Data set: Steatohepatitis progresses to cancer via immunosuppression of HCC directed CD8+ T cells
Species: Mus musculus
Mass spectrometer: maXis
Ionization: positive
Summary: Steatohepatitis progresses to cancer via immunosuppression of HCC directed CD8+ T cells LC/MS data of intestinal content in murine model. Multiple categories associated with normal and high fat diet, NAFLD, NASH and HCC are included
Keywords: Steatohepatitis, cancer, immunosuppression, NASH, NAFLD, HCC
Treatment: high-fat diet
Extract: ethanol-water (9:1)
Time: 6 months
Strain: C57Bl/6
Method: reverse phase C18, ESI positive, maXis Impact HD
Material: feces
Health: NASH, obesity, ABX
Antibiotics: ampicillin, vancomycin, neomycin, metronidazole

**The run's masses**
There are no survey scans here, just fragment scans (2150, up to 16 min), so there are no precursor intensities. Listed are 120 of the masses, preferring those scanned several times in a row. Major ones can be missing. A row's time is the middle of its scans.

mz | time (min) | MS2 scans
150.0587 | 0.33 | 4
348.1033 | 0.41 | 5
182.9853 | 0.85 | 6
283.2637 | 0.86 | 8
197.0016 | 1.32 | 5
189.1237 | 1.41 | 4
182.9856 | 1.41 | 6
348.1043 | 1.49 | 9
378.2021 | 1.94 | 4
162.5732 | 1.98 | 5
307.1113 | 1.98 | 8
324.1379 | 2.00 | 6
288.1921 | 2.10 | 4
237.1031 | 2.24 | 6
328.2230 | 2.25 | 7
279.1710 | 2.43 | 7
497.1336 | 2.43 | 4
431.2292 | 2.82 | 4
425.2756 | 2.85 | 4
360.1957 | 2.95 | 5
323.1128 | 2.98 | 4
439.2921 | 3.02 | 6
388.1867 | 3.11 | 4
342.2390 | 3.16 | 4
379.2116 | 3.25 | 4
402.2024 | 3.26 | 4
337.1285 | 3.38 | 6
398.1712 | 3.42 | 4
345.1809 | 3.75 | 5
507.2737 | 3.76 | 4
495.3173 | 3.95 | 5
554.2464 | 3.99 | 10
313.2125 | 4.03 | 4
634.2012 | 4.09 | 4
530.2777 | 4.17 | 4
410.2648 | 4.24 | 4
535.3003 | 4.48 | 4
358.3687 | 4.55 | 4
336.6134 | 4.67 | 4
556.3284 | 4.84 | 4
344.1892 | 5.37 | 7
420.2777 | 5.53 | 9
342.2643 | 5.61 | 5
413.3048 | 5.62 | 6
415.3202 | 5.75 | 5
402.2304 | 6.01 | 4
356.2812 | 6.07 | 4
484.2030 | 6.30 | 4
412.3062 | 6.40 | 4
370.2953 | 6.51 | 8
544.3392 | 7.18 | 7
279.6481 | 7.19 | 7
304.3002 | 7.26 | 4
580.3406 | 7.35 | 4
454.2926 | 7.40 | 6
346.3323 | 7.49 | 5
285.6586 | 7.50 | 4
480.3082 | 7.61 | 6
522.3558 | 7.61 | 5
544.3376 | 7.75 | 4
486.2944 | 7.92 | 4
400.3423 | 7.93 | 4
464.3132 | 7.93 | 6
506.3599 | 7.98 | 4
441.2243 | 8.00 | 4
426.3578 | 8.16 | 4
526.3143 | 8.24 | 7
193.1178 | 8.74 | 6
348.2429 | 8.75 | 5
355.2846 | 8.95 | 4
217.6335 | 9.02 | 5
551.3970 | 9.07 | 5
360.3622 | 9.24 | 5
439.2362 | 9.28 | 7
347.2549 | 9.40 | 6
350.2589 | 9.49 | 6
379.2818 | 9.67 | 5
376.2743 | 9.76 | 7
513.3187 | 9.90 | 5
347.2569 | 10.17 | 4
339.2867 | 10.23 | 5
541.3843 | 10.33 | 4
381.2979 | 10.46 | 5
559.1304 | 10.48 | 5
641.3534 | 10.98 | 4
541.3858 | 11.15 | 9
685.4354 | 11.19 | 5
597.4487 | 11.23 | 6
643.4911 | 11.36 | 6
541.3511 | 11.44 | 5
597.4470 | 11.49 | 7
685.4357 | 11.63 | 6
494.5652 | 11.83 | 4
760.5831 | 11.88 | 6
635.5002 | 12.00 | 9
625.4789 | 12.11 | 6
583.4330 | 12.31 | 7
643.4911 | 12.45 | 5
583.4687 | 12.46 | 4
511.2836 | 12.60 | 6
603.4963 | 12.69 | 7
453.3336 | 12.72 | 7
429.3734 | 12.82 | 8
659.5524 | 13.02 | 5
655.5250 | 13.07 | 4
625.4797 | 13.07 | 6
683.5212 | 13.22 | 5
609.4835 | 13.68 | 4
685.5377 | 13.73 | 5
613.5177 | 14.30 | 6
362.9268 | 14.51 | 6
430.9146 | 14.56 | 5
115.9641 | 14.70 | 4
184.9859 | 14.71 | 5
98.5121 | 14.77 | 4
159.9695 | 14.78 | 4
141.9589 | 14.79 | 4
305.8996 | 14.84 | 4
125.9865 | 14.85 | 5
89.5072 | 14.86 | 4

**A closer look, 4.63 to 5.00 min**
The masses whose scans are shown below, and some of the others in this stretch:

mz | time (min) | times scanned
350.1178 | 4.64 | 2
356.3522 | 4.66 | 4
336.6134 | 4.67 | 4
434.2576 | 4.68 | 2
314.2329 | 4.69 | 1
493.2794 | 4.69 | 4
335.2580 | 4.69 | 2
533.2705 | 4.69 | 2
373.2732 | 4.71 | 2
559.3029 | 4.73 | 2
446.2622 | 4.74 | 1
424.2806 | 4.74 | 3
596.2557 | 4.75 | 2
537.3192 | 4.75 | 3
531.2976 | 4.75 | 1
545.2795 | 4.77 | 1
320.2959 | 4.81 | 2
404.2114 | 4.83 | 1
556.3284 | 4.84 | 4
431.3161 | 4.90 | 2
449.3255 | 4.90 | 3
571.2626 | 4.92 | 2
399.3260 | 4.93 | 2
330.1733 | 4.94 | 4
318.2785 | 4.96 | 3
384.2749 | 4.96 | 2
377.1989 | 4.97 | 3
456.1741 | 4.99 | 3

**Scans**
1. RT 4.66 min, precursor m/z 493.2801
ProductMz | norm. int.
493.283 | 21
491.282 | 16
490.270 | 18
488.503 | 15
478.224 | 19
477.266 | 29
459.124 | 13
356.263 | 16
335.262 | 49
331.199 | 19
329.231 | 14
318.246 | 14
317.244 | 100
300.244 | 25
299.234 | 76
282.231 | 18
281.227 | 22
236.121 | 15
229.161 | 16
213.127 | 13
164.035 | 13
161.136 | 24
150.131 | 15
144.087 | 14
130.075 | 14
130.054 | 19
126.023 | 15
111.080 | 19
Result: Tentative composition C27H41O8+.

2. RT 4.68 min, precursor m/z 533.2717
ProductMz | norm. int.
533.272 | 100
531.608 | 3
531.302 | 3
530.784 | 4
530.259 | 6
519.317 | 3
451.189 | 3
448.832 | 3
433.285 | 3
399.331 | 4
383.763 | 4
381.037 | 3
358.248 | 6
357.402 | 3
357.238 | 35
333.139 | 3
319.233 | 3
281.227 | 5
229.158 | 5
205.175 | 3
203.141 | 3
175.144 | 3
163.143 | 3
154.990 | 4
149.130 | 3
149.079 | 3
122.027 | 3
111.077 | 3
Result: Tentative composition C27H42NaO9+. Confidence 0.57.
Fragment ions:
- 111.077 = C5H12NaO+
- 281.227 = C21H29+
- 357.238 = C21H34NaO3+
- 451.189 = C21H32NaO9+ loss of C6H10
- 533.272 = C27H42NaO9+ precursor

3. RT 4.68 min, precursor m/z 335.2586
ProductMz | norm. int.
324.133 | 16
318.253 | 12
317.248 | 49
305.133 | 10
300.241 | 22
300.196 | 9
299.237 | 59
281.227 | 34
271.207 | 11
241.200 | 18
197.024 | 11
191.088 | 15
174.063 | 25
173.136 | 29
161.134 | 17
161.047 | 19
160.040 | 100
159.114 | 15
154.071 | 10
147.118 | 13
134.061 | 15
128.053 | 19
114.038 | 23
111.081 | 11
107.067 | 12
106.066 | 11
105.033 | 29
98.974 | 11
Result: Likely formula C21H34O3 ([M+H]+, ion C21H35O3+). Much of the strong signal is not assigned to this ion.

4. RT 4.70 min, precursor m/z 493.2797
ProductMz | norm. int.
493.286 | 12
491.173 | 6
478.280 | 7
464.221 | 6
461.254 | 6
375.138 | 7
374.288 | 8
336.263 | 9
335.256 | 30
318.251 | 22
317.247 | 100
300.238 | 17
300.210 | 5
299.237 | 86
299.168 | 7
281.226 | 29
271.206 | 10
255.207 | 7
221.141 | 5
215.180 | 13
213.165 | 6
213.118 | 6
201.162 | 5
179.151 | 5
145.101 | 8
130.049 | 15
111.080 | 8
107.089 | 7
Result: Tentative composition C27H41O8+. Confidence 0.59.
Fragment ions:
- 111.080 = C7H11O+
- 145.101 = C11H13+
- 201.162 = C15H21+
- 213.165 = C16H21+
- 215.180 = C16H23+
- 271.206 = C19H27O+
- 281.226 = C21H29+
- 299.168 = C12H27O8+
- 299.237 = C21H31O+
- 317.247 = C21H33O2+
- 335.256 = C21H35O3+
- 461.254 = C26H37O7+ loss of CH4O

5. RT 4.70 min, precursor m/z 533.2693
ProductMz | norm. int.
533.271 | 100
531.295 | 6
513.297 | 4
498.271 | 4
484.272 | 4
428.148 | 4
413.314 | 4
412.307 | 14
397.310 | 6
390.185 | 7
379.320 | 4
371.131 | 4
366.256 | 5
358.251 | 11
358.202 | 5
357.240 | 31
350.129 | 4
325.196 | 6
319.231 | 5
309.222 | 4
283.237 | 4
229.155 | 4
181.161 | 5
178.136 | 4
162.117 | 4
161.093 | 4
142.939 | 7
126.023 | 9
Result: Tentative composition C27H42NaO9+. This scan alone may not settle the call. Confidence 0.90.
Fragment ions:
- 161.093 = C9H14NaO+
- 229.155 = C14H22NaO+
- 325.196 = C16H30NaO5+
- 357.240 = C21H34NaO3+
- 533.271 = C27H42NaO9+ precursor

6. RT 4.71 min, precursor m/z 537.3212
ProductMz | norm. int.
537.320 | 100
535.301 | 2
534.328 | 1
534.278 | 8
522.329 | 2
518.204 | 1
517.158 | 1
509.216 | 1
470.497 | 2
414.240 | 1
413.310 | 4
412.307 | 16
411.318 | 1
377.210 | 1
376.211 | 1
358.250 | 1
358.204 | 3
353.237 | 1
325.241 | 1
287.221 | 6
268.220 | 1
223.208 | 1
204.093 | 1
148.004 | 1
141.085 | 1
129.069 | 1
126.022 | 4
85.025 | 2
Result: Likely formula C25H48N2O8S ([M+H]+, ion C25H49N2O8S+). Confidence 0.90. Class: Fatty Acyls.
Possible structures for C25H48N2O8S [M+H]+ (probability):
- 0.19 C[N+](C)(C)CC(CC(=O)[O-])OC(=O)CCCCCCCCCCCCCCC(=O)NCCS(=O)(=O)O (in silico)
- 0.81 something else
Fragment ions:
- 126.022 = C2H8NO3S+
- 129.069 = C10H9+
- 287.221 = C16H31O4+
- 353.237 = C17H37O5S+
- 358.204 = C18H32NO4S+
- 376.211 = C18H34NO5S+
- 411.318 = C23H43N2O4+
- 412.307 = C23H42NO5+
- 537.320 = C25H49N2O8S+ precursor

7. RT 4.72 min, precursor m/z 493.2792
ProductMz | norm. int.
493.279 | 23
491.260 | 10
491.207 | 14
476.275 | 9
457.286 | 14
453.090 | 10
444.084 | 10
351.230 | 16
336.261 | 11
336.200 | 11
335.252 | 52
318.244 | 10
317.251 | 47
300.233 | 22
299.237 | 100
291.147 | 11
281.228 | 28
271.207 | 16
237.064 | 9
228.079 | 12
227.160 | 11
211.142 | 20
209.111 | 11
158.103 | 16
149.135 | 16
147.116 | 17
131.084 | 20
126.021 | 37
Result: Tentative composition C27H41O8+. Confidence 0.57.
Fragment ions:
- 131.084 = C10H11+
- 147.116 = C11H15+
- 271.207 = C19H27O+
- 281.228 = C21H29+
- 291.147 = C13H23O7+
- 299.237 = C21H31O+
- 317.251 = C21H33O2+
- 351.230 = C24H31O2+
- 493.279 = C27H41O8+ precursor

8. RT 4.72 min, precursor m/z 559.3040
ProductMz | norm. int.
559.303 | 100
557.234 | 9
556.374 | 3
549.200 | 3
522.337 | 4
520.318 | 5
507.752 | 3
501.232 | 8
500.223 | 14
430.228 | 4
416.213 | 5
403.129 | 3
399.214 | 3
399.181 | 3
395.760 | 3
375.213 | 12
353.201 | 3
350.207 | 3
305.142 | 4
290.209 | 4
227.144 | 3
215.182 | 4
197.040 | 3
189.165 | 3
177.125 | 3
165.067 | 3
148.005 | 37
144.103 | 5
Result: Comes out with scan 6, and together they fit one molecule, C25H48N2O8S, as [M+H]+ there and [M+Na]+ here. The ion is then C25H48N2NaO8S+.
Fragment ions:
- 144.103 = C7H14NO2+
- 189.165 = C14H21+
- 215.182 = C13H27S+
- 559.303 = C25H48N2NaO8S+ precursor

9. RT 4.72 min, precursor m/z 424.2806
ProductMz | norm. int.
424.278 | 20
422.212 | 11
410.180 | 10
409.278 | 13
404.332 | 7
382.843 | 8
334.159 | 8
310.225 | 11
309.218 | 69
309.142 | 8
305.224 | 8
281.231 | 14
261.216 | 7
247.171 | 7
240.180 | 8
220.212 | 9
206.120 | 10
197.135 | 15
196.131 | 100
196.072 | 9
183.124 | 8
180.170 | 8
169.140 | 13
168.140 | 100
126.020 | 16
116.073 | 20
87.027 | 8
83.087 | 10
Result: Likely formula C22H37N3O5 ([M+H]+, ion C22H38N3O5+). This scan alone may not settle the call. Confidence 0.91.
Fragment ions:
- 83.087 = C6H11+
- 126.020 = C5H4NO3+
- 168.140 = C10H18NO+
- 196.072 = C8H10N3O3+
- 196.131 = C11H18NO2+
- 247.171 = C16H23O2+
- 261.216 = C13H29N2O3+
- 305.224 = C18H29N2O2+
- 309.142 = C15H21N2O5+
- 309.218 = C17H29N2O3+
- 424.278 = C22H38N3O5+ precursor

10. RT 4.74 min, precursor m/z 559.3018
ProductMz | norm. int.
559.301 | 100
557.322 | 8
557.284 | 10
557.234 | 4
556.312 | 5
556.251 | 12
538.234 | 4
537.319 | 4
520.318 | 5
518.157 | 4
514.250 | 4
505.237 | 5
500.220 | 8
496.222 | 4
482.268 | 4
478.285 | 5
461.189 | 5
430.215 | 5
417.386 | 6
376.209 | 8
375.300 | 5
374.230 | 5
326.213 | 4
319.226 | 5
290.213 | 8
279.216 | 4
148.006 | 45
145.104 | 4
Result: Appears at about the same time as scan 6, and together they fit one molecule, C25H48N2O8S, as [M+H]+ there and [M+Na]+ here. So this ion is probably C25H48N2NaO8S+.
Fragment ions:
- 145.104 = C8H17S+
- 148.006 = C4H6NO3S+
- 461.189 = C18H34N2NaO8S+ loss of C7H14
- 514.250 = C23H41NNaO8S+ loss of C2H7N
- 559.301 = C25H48N2NaO8S+ precursor

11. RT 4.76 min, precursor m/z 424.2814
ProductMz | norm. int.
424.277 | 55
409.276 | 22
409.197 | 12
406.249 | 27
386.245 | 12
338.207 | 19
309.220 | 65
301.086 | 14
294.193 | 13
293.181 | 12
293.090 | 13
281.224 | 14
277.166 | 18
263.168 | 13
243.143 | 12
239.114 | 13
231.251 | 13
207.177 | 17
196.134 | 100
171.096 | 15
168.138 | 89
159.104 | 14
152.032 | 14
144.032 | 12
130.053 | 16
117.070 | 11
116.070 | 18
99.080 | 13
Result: Likely formula C22H37N3O5 ([M+H]+, ion C22H38N3O5+). This scan alone may not settle the call. Confidence 0.89.
Fragment ions:
- 99.080 = C6H11O+
- 116.070 = C5H10NO2+
- 117.070 = C9H9+
- 152.032 = C7H6NO3+
- 168.138 = C10H18NO+
- 196.134 = C11H18NO2+
- 338.207 = C17H28N3O4+ loss of C5H10O
- 424.277 = C22H38N3O5+ precursor

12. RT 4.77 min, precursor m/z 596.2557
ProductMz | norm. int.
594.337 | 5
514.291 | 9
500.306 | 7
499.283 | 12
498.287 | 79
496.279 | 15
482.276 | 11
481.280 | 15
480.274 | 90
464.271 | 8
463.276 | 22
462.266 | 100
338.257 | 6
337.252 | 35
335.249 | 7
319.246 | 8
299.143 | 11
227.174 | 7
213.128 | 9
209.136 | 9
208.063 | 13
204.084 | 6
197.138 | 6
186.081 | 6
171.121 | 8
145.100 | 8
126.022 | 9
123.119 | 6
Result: Tentatively 3-Sulfocholyltaurine, CC(CCC(=O)NCCS(=O)(=O)O)C1CCC2C3C(O)CC4CC(OS(=O)(=O)O)CCC4(C)C3CC(O)C12C or a related isomer (C26H45NO10S2, [M+H]+). Confidence 0.52. Class: Steroids and steroid derivatives.
Possible structures for C26H45NO10S2 [M+H]+ (probability):
- 0.32 3-Sulfocholyltaurine, CC(CCC(=O)NCCS(=O)(=O)O)C1CCC2C3C(O)CC4CC(OS(=O)(=O)O)CCC4(C)C3CC(O)C12C
- 0.07 CC(CCC(=O)NCCS(=O)(=O)O)C1CCC2C3C(OS(=O)(=O)O)CC4CC(O)CCC4(C)C3CC(O)C12C
- 0.03 CC(CCC(=O)NCCS(=O)(=O)O)C1CCC2C3C(OS(=O)(=O)O)C(O)C4CC(O)CCC4(C)C3CCC12C
- 0.58 something else
Fragment ions:
- 126.022 = C2H8NO3S+
- 145.100 = C11H13+
- 171.121 = C10H19S+
- 197.138 = C12H21S+
- 204.084 = C12H14NS+
- 208.063 = C7H14NO4S+
- 209.136 = C13H21S+
- 299.143 = C22H19O+
- 337.252 = C24H33O+
- 463.276 = C23H43O7S+
- 496.279 = C23H46NO6S2+ loss of C3O4
- 498.287 = C26H44NO6S+ loss of H2O4S
- 500.306 = C26H46NO6S+ loss of O4S

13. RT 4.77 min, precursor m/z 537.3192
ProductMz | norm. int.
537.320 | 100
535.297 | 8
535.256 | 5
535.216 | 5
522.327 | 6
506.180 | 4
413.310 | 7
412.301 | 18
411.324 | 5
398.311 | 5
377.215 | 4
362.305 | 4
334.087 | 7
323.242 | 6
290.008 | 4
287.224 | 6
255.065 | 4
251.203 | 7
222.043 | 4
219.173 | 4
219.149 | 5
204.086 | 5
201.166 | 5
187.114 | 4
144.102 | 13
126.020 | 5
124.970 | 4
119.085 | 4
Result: Likely formula C25H48N2O8S ([M+H]+, ion C25H49N2O8S+). Confidence 0.82. Class: Fatty Acyls. This scan alone may not settle the call.
Possible structures for C25H48N2O8S [M+H]+ (probability):
- 0.18 C[N+](C)(C)CC(CC(=O)[O-])OC(=O)CCCCCCCCCCCCCCC(=O)NCCS(=O)(=O)O (in silico)
- 0.82 something else
Fragment ions:
- 119.085 = C9H11+
- 126.020 = C2H8NO3S+
- 144.102 = C7H14NO2+
- 187.114 = C10H19OS+
- 219.149 = C13H19N2O+
- 219.173 = C15H23O+
- 222.043 = C7H12NO5S+
- 251.203 = C16H27O2+
- 398.311 = C23H44NO2S+
- 411.324 = C23H43N2O4+
- 413.310 = C24H45O3S+
- 537.320 = C25H49N2O8S+ precursor

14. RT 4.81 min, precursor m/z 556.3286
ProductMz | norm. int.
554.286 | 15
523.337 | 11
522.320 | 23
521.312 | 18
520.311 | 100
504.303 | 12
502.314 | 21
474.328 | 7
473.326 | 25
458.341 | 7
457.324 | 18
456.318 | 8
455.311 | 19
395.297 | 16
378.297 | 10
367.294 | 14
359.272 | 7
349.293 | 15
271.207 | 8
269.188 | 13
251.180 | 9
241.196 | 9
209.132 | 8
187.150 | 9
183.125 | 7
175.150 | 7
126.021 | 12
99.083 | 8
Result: Tentative composition C29H50NO7S+. Confidence 0.59.
Fragment ions:
- 126.021 = C2H8NO3S+
- 187.150 = C11H23S+
- 209.132 = C16H17+
- 251.180 = C19H23+
- 269.188 = C19H25O+
- 359.272 = C27H35+
- 455.311 = C29H43O4+
- 456.318 = C25H46NO4S+
- 502.314 = C29H44NO6+
- 504.303 = C25H46NO7S+ loss of C4H4
- 520.311 = C29H46NO5S+ loss of 2 H2O

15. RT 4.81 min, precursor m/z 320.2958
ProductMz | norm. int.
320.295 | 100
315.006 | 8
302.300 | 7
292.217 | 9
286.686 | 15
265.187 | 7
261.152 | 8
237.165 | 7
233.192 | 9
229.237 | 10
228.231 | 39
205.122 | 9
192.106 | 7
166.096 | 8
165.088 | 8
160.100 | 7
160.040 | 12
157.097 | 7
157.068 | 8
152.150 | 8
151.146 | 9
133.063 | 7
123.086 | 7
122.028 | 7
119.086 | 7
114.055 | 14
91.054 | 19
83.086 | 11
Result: Tentative composition C21H38NO+.

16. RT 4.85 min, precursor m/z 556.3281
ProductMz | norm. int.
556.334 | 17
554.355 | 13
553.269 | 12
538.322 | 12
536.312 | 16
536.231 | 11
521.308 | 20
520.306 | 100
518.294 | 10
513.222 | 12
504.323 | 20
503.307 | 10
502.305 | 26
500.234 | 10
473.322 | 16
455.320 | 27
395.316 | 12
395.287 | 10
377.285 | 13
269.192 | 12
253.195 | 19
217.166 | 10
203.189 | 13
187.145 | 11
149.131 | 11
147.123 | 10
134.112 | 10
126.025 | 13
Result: Tentative composition C29H50NO7S+. Confidence 0.90. Class: Steroids and steroid derivatives. This scan alone may not settle the call.
Fragment ions:
- 149.131 = C11H17+
- 253.195 = C19H25+
- 395.316 = C24H43O4+
- 473.322 = C29H45O5+
- 520.306 = C29H46NO5S+ loss of 2 H2O
- 538.322 = C29H48NO6S+ loss of H2O
- 556.334 = C29H50NO7S+ precursor

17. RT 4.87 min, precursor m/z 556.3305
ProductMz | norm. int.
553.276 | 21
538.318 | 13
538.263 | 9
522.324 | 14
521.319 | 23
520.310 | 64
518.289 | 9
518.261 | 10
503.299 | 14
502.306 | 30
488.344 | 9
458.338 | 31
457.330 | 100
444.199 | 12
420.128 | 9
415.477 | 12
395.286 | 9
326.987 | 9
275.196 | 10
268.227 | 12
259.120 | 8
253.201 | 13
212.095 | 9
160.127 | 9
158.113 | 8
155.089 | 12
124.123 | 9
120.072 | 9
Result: Tentative composition C29H50NO7S+. This scan alone may not settle the call. Confidence 0.79.
Fragment ions:
- 155.089 = C9H15S+
- 212.095 = C7H18NO4S+
- 268.227 = C16H30NO2+
- 503.299 = C26H47O7S+ loss of C3H3N
- 520.310 = C29H46NO5S+ loss of 2 H2O
- 538.318 = C29H48NO6S+ loss of H2O

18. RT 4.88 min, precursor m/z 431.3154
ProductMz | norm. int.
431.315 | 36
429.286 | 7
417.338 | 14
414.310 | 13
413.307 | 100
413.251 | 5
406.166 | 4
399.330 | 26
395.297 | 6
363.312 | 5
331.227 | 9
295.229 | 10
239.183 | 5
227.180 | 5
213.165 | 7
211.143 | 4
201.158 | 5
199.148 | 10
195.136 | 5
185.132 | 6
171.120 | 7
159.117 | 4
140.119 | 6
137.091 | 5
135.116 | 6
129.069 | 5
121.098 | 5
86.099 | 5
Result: Composition C27H43O4+; not identified further. Confidence 0.94.
Fragment ions:
- 129.069 = C10H9+
- 135.116 = C10H15+
- 159.117 = C12H15+
- 185.132 = C14H17+
- 195.136 = C12H19O2+
- 199.148 = C15H19+
- 213.165 = C16H21+
- 227.180 = C17H23+
- 295.229 = C18H31O3+
- 331.227 = C21H31O3+
- 395.297 = C27H39O2+ loss of 2 H2O
- 413.307 = C27H41O3+ loss of H2O
- 431.315 = C27H43O4+ precursor

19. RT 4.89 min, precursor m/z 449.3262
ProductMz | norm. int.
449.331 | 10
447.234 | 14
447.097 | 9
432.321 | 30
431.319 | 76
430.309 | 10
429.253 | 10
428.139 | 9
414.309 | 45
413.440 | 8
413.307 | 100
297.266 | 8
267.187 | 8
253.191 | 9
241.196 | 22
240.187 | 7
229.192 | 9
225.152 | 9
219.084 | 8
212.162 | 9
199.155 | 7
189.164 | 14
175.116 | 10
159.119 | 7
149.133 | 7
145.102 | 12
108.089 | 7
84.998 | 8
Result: Tentative composition C27H45O5+. Confidence 0.83.
Fragment ions:
- 145.102 = C11H13+
- 149.133 = C11H17+
- 189.164 = C14H21+
- 241.196 = C18H25+
- 413.307 = C27H41O3+ loss of 2 H2O
- 431.319 = C27H43O4+ loss of H2O
- 449.331 = C27H45O5+ precursor

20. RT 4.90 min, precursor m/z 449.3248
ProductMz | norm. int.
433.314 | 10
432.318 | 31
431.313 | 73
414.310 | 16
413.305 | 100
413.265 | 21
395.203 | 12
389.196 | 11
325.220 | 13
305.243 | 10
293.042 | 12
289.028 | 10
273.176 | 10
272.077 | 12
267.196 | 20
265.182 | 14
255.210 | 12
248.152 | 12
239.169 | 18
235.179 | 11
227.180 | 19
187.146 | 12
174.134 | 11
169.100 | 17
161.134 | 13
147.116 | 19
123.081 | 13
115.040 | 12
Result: Composition C27H45O5+; not identified further. Confidence 0.93.
Fragment ions:
- 115.040 = C5H7O3+
- 123.081 = C8H11O+
- 147.116 = C11H15+
- 161.134 = C12H17+
- 169.100 = C13H13+
- 187.146 = C14H19+
- 227.180 = C17H23+
- 255.210 = C19H27+
- 265.182 = C16H25O3+
- 267.196 = C16H27O3+
- 413.305 = C27H41O3+ loss of 2 H2O
- 431.313 = C27H43O4+ loss of H2O

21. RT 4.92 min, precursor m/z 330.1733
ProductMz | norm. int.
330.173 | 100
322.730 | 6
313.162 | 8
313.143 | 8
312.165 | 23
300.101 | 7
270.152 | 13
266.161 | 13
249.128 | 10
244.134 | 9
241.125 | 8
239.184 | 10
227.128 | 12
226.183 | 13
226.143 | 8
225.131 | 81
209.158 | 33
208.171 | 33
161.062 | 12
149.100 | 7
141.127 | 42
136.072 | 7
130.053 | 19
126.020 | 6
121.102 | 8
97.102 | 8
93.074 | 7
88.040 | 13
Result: Likely formula C16H27NO4S ([M+H]+, ion C16H28NO4S+). Confidence 0.85. Class: Carboxylic acids and derivatives.
Fragment ions:
- 88.040 = C3H6NO2+
- 97.102 = C7H13+
- 121.102 = C9H13+
- 126.020 = C5H4NO3+
- 141.127 = C9H17O+
- 149.100 = C7H17OS+
- 161.062 = C7H13O2S+
- 208.171 = C13H22NO+
- 225.131 = C13H21OS+
- 226.143 = C12H20NO3+
- 227.128 = C12H19O4+
- 239.184 = C15H27S+ loss of CHNO4
- 241.125 = C13H21O2S+ loss of C3H7NO2
- 270.152 = C14H24NO2S+ loss of C2H4O2
- 312.165 = C16H26NO3S+ loss of H2O
- 313.143 = C16H25O4S+ loss of NH3
- 330.173 = C16H28NO4S+ precursor

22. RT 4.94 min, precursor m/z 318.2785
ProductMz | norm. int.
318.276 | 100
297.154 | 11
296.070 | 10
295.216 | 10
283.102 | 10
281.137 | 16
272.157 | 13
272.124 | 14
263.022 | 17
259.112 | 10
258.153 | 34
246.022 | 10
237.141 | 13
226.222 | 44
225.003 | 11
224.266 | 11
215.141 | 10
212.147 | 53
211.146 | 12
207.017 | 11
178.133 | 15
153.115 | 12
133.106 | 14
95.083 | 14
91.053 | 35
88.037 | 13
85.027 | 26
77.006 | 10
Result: Composition C21H36NO+; not identified further. This scan alone may not settle the call. Much of the strong signal is not assigned to this ion.

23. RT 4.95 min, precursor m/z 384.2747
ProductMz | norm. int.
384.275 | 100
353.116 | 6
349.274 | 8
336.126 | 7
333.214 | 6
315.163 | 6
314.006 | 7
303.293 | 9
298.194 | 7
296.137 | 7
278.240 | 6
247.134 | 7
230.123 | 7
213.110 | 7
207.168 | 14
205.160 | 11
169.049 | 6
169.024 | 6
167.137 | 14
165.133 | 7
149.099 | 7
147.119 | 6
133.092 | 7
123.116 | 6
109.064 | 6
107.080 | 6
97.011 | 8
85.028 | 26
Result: Tentative composition C21H38NO5+.

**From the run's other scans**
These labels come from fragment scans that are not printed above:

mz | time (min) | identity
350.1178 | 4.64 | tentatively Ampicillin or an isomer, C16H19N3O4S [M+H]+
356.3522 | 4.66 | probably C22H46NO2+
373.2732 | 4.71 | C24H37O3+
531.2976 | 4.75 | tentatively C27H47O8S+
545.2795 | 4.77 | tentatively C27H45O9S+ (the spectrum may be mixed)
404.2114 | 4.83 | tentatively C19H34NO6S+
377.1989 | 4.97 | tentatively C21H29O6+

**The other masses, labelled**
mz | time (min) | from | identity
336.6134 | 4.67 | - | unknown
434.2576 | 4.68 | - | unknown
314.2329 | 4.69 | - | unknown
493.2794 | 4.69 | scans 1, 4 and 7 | tentatively C27H41O8+
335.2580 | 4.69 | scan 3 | probably C21H34O3 [M+H]+ (the spectrum may be mixed)
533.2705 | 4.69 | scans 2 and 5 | tentatively C27H42NaO9+
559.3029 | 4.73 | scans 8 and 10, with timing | probably [M+Na]+ of the molecule that gives 537.3192 (C25H48N2O8S)
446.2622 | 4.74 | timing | probably [M+Na]+ of the molecule that gives 424.2806 (C22H37N3O5)
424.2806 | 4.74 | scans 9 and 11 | probably C22H37N3O5 [M+H]+
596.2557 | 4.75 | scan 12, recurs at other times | tentatively 3-Sulfocholyltaurine or an isomer, C26H45NO10S2 [M+H]+ (perhaps background, or a peak's tail)
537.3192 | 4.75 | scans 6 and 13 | probably C25H48N2O8S [M+H]+
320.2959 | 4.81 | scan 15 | tentatively C21H38NO+
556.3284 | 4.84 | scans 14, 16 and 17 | tentatively C29H50NO7S+
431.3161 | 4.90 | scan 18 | C27H43O4+
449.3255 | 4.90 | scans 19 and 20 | tentatively C27H45O5+
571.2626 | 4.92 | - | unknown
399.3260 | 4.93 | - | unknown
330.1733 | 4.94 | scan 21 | probably C16H27NO4S [M+H]+
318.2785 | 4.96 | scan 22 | probably C21H36NO+ (the spectrum may be mixed)
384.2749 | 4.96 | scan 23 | tentatively C21H38NO5+
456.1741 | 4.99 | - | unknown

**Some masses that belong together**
- At 4.74 min, 2 masses probably come from one molecule, C22H37N3O5: 424.2806 [M+H]+ and 446.2622 [M+Na]+.
- At 4.75 min, 2 masses probably come from one molecule, C25H48N2O8S: 537.3192 [M+H]+ and 559.3029 [M+Na]+.